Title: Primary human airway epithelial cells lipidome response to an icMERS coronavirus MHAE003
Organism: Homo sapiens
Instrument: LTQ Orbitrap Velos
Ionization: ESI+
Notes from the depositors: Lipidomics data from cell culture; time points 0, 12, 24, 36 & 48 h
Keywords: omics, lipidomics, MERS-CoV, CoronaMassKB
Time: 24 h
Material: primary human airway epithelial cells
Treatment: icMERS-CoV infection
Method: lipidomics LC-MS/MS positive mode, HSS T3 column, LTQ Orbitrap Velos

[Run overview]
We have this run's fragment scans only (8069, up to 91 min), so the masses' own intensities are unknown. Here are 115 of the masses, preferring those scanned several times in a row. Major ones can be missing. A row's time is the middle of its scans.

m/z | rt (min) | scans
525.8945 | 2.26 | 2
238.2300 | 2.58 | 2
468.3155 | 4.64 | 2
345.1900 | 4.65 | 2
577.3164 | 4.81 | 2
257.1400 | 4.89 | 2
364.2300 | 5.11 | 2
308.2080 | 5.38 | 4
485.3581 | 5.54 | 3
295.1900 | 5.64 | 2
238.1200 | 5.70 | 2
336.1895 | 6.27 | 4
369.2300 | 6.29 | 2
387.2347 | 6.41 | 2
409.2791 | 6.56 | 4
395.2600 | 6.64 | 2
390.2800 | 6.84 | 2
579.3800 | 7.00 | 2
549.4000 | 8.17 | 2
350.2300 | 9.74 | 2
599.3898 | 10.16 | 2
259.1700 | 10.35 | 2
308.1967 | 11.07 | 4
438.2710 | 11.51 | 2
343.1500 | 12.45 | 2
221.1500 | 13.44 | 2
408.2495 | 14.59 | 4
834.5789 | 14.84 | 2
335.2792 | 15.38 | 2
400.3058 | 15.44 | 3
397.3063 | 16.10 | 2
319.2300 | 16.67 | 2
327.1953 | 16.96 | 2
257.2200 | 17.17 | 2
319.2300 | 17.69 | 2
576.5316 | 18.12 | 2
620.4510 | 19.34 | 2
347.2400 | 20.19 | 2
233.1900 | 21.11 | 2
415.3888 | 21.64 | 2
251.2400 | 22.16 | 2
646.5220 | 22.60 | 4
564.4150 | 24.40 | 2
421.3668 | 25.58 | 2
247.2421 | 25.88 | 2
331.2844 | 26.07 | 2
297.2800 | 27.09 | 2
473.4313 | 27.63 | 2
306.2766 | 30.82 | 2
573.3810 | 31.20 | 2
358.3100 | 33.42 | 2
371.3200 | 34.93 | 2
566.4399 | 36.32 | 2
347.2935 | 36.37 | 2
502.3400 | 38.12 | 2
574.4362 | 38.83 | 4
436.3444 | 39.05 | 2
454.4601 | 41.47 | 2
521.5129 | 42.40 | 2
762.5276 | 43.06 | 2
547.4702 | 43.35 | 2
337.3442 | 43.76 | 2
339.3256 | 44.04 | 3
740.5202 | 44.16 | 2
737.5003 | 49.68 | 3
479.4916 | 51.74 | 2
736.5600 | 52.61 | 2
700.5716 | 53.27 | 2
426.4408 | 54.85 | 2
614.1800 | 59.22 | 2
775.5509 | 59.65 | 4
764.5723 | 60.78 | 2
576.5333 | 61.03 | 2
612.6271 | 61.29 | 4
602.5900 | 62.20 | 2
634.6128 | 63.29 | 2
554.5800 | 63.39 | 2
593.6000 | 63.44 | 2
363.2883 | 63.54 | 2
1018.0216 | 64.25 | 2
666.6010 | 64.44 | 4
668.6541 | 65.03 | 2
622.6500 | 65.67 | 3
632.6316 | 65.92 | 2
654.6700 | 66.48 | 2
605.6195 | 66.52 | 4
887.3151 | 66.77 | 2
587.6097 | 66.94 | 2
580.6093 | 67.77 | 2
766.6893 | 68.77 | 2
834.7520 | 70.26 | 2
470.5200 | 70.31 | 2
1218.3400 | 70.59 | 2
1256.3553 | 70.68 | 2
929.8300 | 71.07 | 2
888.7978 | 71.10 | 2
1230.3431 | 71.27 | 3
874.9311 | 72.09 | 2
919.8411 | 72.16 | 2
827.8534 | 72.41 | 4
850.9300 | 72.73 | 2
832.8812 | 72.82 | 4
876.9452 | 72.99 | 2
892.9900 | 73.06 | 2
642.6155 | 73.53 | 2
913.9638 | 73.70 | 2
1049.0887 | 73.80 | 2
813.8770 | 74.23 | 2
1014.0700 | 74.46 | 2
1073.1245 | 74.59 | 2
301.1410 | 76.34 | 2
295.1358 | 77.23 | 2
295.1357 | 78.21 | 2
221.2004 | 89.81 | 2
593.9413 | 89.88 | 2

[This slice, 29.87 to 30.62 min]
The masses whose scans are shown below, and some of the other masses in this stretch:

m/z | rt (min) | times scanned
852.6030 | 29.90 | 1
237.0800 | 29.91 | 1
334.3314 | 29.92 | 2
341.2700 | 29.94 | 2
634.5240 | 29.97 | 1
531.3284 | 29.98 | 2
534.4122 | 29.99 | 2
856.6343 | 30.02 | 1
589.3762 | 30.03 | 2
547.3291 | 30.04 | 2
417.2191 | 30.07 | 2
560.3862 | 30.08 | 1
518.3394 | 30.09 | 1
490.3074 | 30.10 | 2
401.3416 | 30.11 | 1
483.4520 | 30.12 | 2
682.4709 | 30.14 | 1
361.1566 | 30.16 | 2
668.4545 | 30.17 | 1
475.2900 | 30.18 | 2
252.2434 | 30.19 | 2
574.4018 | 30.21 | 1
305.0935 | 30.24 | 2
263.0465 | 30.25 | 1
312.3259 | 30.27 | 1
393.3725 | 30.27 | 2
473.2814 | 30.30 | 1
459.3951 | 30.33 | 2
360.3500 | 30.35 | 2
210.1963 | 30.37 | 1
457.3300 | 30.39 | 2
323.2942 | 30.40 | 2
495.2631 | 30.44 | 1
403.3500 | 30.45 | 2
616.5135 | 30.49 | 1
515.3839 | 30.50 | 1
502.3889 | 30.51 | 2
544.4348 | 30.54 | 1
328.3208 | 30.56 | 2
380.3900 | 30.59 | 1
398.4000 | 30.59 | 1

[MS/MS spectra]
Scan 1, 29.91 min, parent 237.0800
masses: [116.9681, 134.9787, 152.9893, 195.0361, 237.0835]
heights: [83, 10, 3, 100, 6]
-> Likely inorganic or metal-containing ion.

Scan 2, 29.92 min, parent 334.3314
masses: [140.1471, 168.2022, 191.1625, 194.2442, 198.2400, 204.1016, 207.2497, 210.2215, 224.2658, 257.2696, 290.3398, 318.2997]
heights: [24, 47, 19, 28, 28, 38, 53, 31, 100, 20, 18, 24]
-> Ion formula probably C19H44NO3+. Another ion of the same compound would help confirm this.

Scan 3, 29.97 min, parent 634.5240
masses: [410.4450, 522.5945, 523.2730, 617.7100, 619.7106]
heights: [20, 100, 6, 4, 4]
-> Likely inorganic or metal-containing ion. This scan alone may not settle the call.

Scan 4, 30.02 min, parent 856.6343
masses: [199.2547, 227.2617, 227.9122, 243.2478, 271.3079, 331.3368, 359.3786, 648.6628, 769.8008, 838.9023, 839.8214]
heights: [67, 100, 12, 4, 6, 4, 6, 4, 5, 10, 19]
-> Ion formula probably C44H90NO14+. This scan alone may not settle the call. Much of the strong signal is not assigned to this ion.

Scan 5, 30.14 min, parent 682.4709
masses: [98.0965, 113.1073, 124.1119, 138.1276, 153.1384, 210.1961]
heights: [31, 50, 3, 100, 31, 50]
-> Fragments with one fitting formula: 153.1384 C9H17N2+, 138.1276 C9H16N+, 113.1073 C6H13N2+, 98.0965 C6H12N+.

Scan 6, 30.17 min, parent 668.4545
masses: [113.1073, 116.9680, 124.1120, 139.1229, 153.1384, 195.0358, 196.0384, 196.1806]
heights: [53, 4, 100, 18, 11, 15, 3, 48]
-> Fragments with one fitting formula: 153.1384 C9H17N2+, 139.1229 C8H15N2+, 124.1120 C8H14N+, 113.1073 C6H13N2+.

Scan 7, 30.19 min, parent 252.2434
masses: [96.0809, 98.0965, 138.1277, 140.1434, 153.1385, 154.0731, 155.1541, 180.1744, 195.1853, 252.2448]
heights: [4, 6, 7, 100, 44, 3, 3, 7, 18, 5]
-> Ion C15H30N3+, likely [M+H]+ of C15H29N3; structure open.
Annotated peaks:
98.0965 C6H12N+ loss of C9H18N2
138.1277 C9H16N+ loss of C6H14N2
140.1434 C9H18N+ loss of C6H12N2
153.1385 C9H17N2+ loss of C6H13N
180.1744 C12H22N+ loss of C3H8N2
195.1853 C12H23N2+ loss of C3H7N
252.2448 precursor

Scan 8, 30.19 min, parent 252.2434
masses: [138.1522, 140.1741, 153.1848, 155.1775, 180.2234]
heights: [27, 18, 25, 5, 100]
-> The ion is C15H30N3+. This scan alone may not settle the call. Much of the strong signal is not assigned to this ion.

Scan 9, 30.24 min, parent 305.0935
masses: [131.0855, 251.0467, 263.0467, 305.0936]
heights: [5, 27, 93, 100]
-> Losses from the precursor: C3H6 to 263.0467. Tentative formulas, best first: C16H18O4P+ 0.59; C17H18ClO3+ 0.26. Top candidate: [M+H]+ of C16H17O4P. Under C16H18O4P+: fragments: 263.0467 C13H12O4P+, 251.0467 C12H12O4P+, 131.0855 C10H11+.

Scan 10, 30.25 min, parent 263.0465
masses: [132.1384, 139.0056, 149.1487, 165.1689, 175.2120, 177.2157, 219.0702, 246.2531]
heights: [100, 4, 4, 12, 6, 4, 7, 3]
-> Ion formula probably C13H12O4P+. This scan alone may not settle the call.

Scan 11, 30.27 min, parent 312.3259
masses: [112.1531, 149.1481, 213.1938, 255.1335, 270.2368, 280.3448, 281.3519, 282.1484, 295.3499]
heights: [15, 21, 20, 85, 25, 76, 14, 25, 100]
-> Ion formula probably C20H42NO+. This scan alone may not settle the call. Much of the strong signal is not assigned to this ion.

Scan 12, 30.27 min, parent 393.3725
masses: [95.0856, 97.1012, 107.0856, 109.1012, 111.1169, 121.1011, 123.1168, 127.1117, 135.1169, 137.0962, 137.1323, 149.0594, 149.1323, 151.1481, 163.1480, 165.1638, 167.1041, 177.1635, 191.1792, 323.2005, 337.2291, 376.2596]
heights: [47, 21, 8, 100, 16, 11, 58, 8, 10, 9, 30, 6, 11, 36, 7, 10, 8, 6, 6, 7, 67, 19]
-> Ion formula probably C26H49O2+.
Annotated peaks:
95.0856 C7H11+
97.1012 C7H13+
107.0856 C8H11+
109.1012 C8H13+
111.1169 C8H15+
121.1011 C9H13+
123.1168 C9H15+
127.1117 C8H15O+
135.1169 C10H15+
137.0962 C9H13O+
137.1323 C10H17+
149.1323 C11H17+
151.1481 C11H19+
163.1480 C12H19+
165.1638 C12H21+
177.1635 C13H21+
191.1792 C14H23+

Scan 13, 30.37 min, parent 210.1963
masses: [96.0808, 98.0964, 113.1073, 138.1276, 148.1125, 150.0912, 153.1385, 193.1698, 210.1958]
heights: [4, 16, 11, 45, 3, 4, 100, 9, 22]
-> Ion C12H24N3+, likely [M+H]+ of C12H23N3; structure open.
Annotated peaks:
98.0964 C6H12N+ loss of C6H12N2
113.1073 C6H13N2+ loss of C6H11N
138.1276 C9H16N+ loss of C3H8N2
153.1385 C9H17N2+ loss of C3H7N
193.1698 C12H21N2+ loss of NH3
210.1958 precursor

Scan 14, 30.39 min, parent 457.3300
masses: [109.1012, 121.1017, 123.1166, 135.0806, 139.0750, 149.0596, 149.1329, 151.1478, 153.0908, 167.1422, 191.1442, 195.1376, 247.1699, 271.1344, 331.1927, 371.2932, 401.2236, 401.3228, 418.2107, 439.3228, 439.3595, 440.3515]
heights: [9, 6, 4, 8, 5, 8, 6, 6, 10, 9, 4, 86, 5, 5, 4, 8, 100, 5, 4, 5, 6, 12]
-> Ion formula probably C29H45O4+. This scan alone may not settle the call.

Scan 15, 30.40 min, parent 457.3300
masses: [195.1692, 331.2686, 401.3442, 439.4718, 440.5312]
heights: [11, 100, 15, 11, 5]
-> Ion formula probably C29H45O4+. This scan alone may not settle the call. Much of the strong signal is not assigned to this ion.

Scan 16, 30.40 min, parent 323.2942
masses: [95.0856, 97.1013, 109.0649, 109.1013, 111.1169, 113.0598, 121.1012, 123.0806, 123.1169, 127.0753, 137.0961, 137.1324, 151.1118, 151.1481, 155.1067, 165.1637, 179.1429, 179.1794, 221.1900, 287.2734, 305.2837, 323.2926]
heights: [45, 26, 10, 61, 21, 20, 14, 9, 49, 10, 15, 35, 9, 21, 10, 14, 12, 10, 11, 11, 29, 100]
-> Ion C21H39O2+, likely [M+H]+ of C21H38O2; structure open.
Ranked candidates for C21H38O2 [M+H]+:
3-Hexadecyl-5-methylfuran-2(5H)-one, CCCCCCCCCCCCCCCCC1=CC(C)OC1=O 16%
other 84%
Annotated peaks:
95.0856 C7H11+
97.1013 C7H13+
109.0649 C7H9O+
109.1013 C8H13+
111.1169 C8H15+
113.0598 C6H9O2+
121.1012 C9H13+
123.0806 C8H11O+
123.1169 C9H15+
127.0753 C7H11O2+ loss of C14H28
137.0961 C9H13O+ loss of C12H26O
137.1324 C10H17+ loss of C11H22O2
151.1118 C10H15O+ loss of C11H24O
151.1481 C11H19+ loss of C10H20O2
155.1067 C9H15O2+ loss of C12H24
165.1637 C12H21+ loss of C9H18O2
179.1429 C12H19O+ loss of C9H20O
179.1794 C13H23+ loss of C8H16O2
221.1900 C15H25O+ loss of C6H14O
287.2734 C21H35+ loss of 2 H2O
305.2837 C21H37O+ loss of H2O
323.2926 precursor

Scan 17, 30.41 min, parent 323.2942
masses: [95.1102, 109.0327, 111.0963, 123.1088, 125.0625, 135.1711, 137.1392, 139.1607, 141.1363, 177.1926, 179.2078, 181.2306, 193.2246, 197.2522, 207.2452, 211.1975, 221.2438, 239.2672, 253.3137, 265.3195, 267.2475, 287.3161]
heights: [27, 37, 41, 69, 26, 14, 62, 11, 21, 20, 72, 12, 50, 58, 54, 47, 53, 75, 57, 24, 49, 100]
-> The ion is C21H39O2+. This scan alone may not settle the call. Much of the strong signal is not assigned to this ion.

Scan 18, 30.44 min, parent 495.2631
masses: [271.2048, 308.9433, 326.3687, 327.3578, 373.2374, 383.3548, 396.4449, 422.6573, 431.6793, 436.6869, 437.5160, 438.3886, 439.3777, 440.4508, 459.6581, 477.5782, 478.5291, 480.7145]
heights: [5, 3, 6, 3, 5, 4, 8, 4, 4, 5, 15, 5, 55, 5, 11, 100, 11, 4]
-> Ion formula probably C28H41NaO4P+. Another ion of the same compound would help confirm this.

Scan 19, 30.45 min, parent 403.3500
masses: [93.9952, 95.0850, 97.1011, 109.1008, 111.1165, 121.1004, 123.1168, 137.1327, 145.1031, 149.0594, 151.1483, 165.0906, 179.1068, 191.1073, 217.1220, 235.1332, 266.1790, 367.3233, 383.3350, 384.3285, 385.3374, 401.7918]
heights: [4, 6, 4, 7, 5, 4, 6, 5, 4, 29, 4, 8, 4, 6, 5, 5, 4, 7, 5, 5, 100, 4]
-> Fragments with one fitting formula: 123.1168 C9H15+, 109.1008 C8H13+, 95.0850 C7H11+.

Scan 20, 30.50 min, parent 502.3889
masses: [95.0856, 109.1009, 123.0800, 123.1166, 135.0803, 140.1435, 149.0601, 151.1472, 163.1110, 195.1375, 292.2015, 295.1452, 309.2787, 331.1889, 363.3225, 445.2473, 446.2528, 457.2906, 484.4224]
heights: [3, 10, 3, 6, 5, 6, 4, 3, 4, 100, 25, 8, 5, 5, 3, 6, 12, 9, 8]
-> Fragments with one fitting formula: 140.1435 C9H18N+, 123.1166 C9H15+, 109.1009 C8H13+. Tentative formulas, best first: C31H52NO4+ 0.49.

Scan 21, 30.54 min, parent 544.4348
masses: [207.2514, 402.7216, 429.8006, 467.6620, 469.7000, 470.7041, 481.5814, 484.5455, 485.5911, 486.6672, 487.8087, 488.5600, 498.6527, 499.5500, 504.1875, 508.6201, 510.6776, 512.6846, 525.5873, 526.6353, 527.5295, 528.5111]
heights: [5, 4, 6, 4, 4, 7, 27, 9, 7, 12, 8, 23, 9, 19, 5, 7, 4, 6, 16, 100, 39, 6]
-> Ion formula probably C34H58NO4+. This scan alone may not settle the call.

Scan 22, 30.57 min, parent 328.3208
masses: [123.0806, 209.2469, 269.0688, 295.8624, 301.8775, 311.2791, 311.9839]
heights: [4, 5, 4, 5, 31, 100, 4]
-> The ion is C20H42NO2+. This scan alone may not settle the call.

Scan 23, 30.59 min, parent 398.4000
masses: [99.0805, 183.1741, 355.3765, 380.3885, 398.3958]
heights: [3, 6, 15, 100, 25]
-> Losses from the precursor: H2O to 380.3885. Tentative formulas, best first: C25H52NO2+ 0.84. Top candidate: [M+H]+ of C25H51NO2. Under C25H52NO2+: fragment formulas: 380.3885 C25H50NO+, 183.1741 C12H23O+.

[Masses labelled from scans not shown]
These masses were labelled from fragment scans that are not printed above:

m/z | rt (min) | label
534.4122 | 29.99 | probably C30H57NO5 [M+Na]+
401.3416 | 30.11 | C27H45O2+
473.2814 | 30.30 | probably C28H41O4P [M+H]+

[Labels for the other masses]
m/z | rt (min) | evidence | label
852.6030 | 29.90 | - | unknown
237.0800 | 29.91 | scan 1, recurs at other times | probably an inorganic or metal-containing ion (perhaps background, or a peak's tail)
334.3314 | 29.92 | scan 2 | tentatively C19H44NO3+
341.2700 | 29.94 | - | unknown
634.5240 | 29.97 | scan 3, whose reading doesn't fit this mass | unknown
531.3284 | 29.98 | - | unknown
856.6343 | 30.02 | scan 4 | tentatively C44H90NO14+ (the spectrum may be mixed)
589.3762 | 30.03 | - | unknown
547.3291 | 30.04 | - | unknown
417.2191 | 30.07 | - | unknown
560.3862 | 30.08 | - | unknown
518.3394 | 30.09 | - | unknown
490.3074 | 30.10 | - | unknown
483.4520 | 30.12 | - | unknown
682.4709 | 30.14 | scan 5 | unknown
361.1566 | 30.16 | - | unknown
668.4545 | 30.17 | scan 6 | unknown
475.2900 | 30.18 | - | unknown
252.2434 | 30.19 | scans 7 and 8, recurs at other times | probably C15H29N3 [M+H]+ (perhaps background, or a peak's tail)
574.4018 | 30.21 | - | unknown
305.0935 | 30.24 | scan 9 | unknown
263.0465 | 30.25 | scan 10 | tentatively C13H12O4P+
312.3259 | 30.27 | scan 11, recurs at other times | tentatively C20H42NO+ (the spectrum may be mixed) (perhaps background, or a peak's tail)
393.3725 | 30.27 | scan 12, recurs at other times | tentatively C26H49O2+ (perhaps background, or a peak's tail)
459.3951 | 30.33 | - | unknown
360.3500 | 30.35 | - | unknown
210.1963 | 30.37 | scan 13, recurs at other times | probably C12H23N3 [M+H]+ (perhaps background, or a peak's tail)
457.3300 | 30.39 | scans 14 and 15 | tentatively C29H45O4+
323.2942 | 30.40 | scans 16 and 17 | probably C21H38O2 [M+H]+
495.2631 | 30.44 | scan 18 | tentatively C28H41NaO4P+
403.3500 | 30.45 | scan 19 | unknown
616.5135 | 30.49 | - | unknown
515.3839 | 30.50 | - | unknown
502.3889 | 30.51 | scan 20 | unknown
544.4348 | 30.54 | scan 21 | tentatively C34H58NO4+
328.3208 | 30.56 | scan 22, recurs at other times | probably C20H42NO2+ (perhaps background, or a peak's tail)
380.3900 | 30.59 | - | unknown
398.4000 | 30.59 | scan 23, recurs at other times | unknown (perhaps background, or a peak's tail)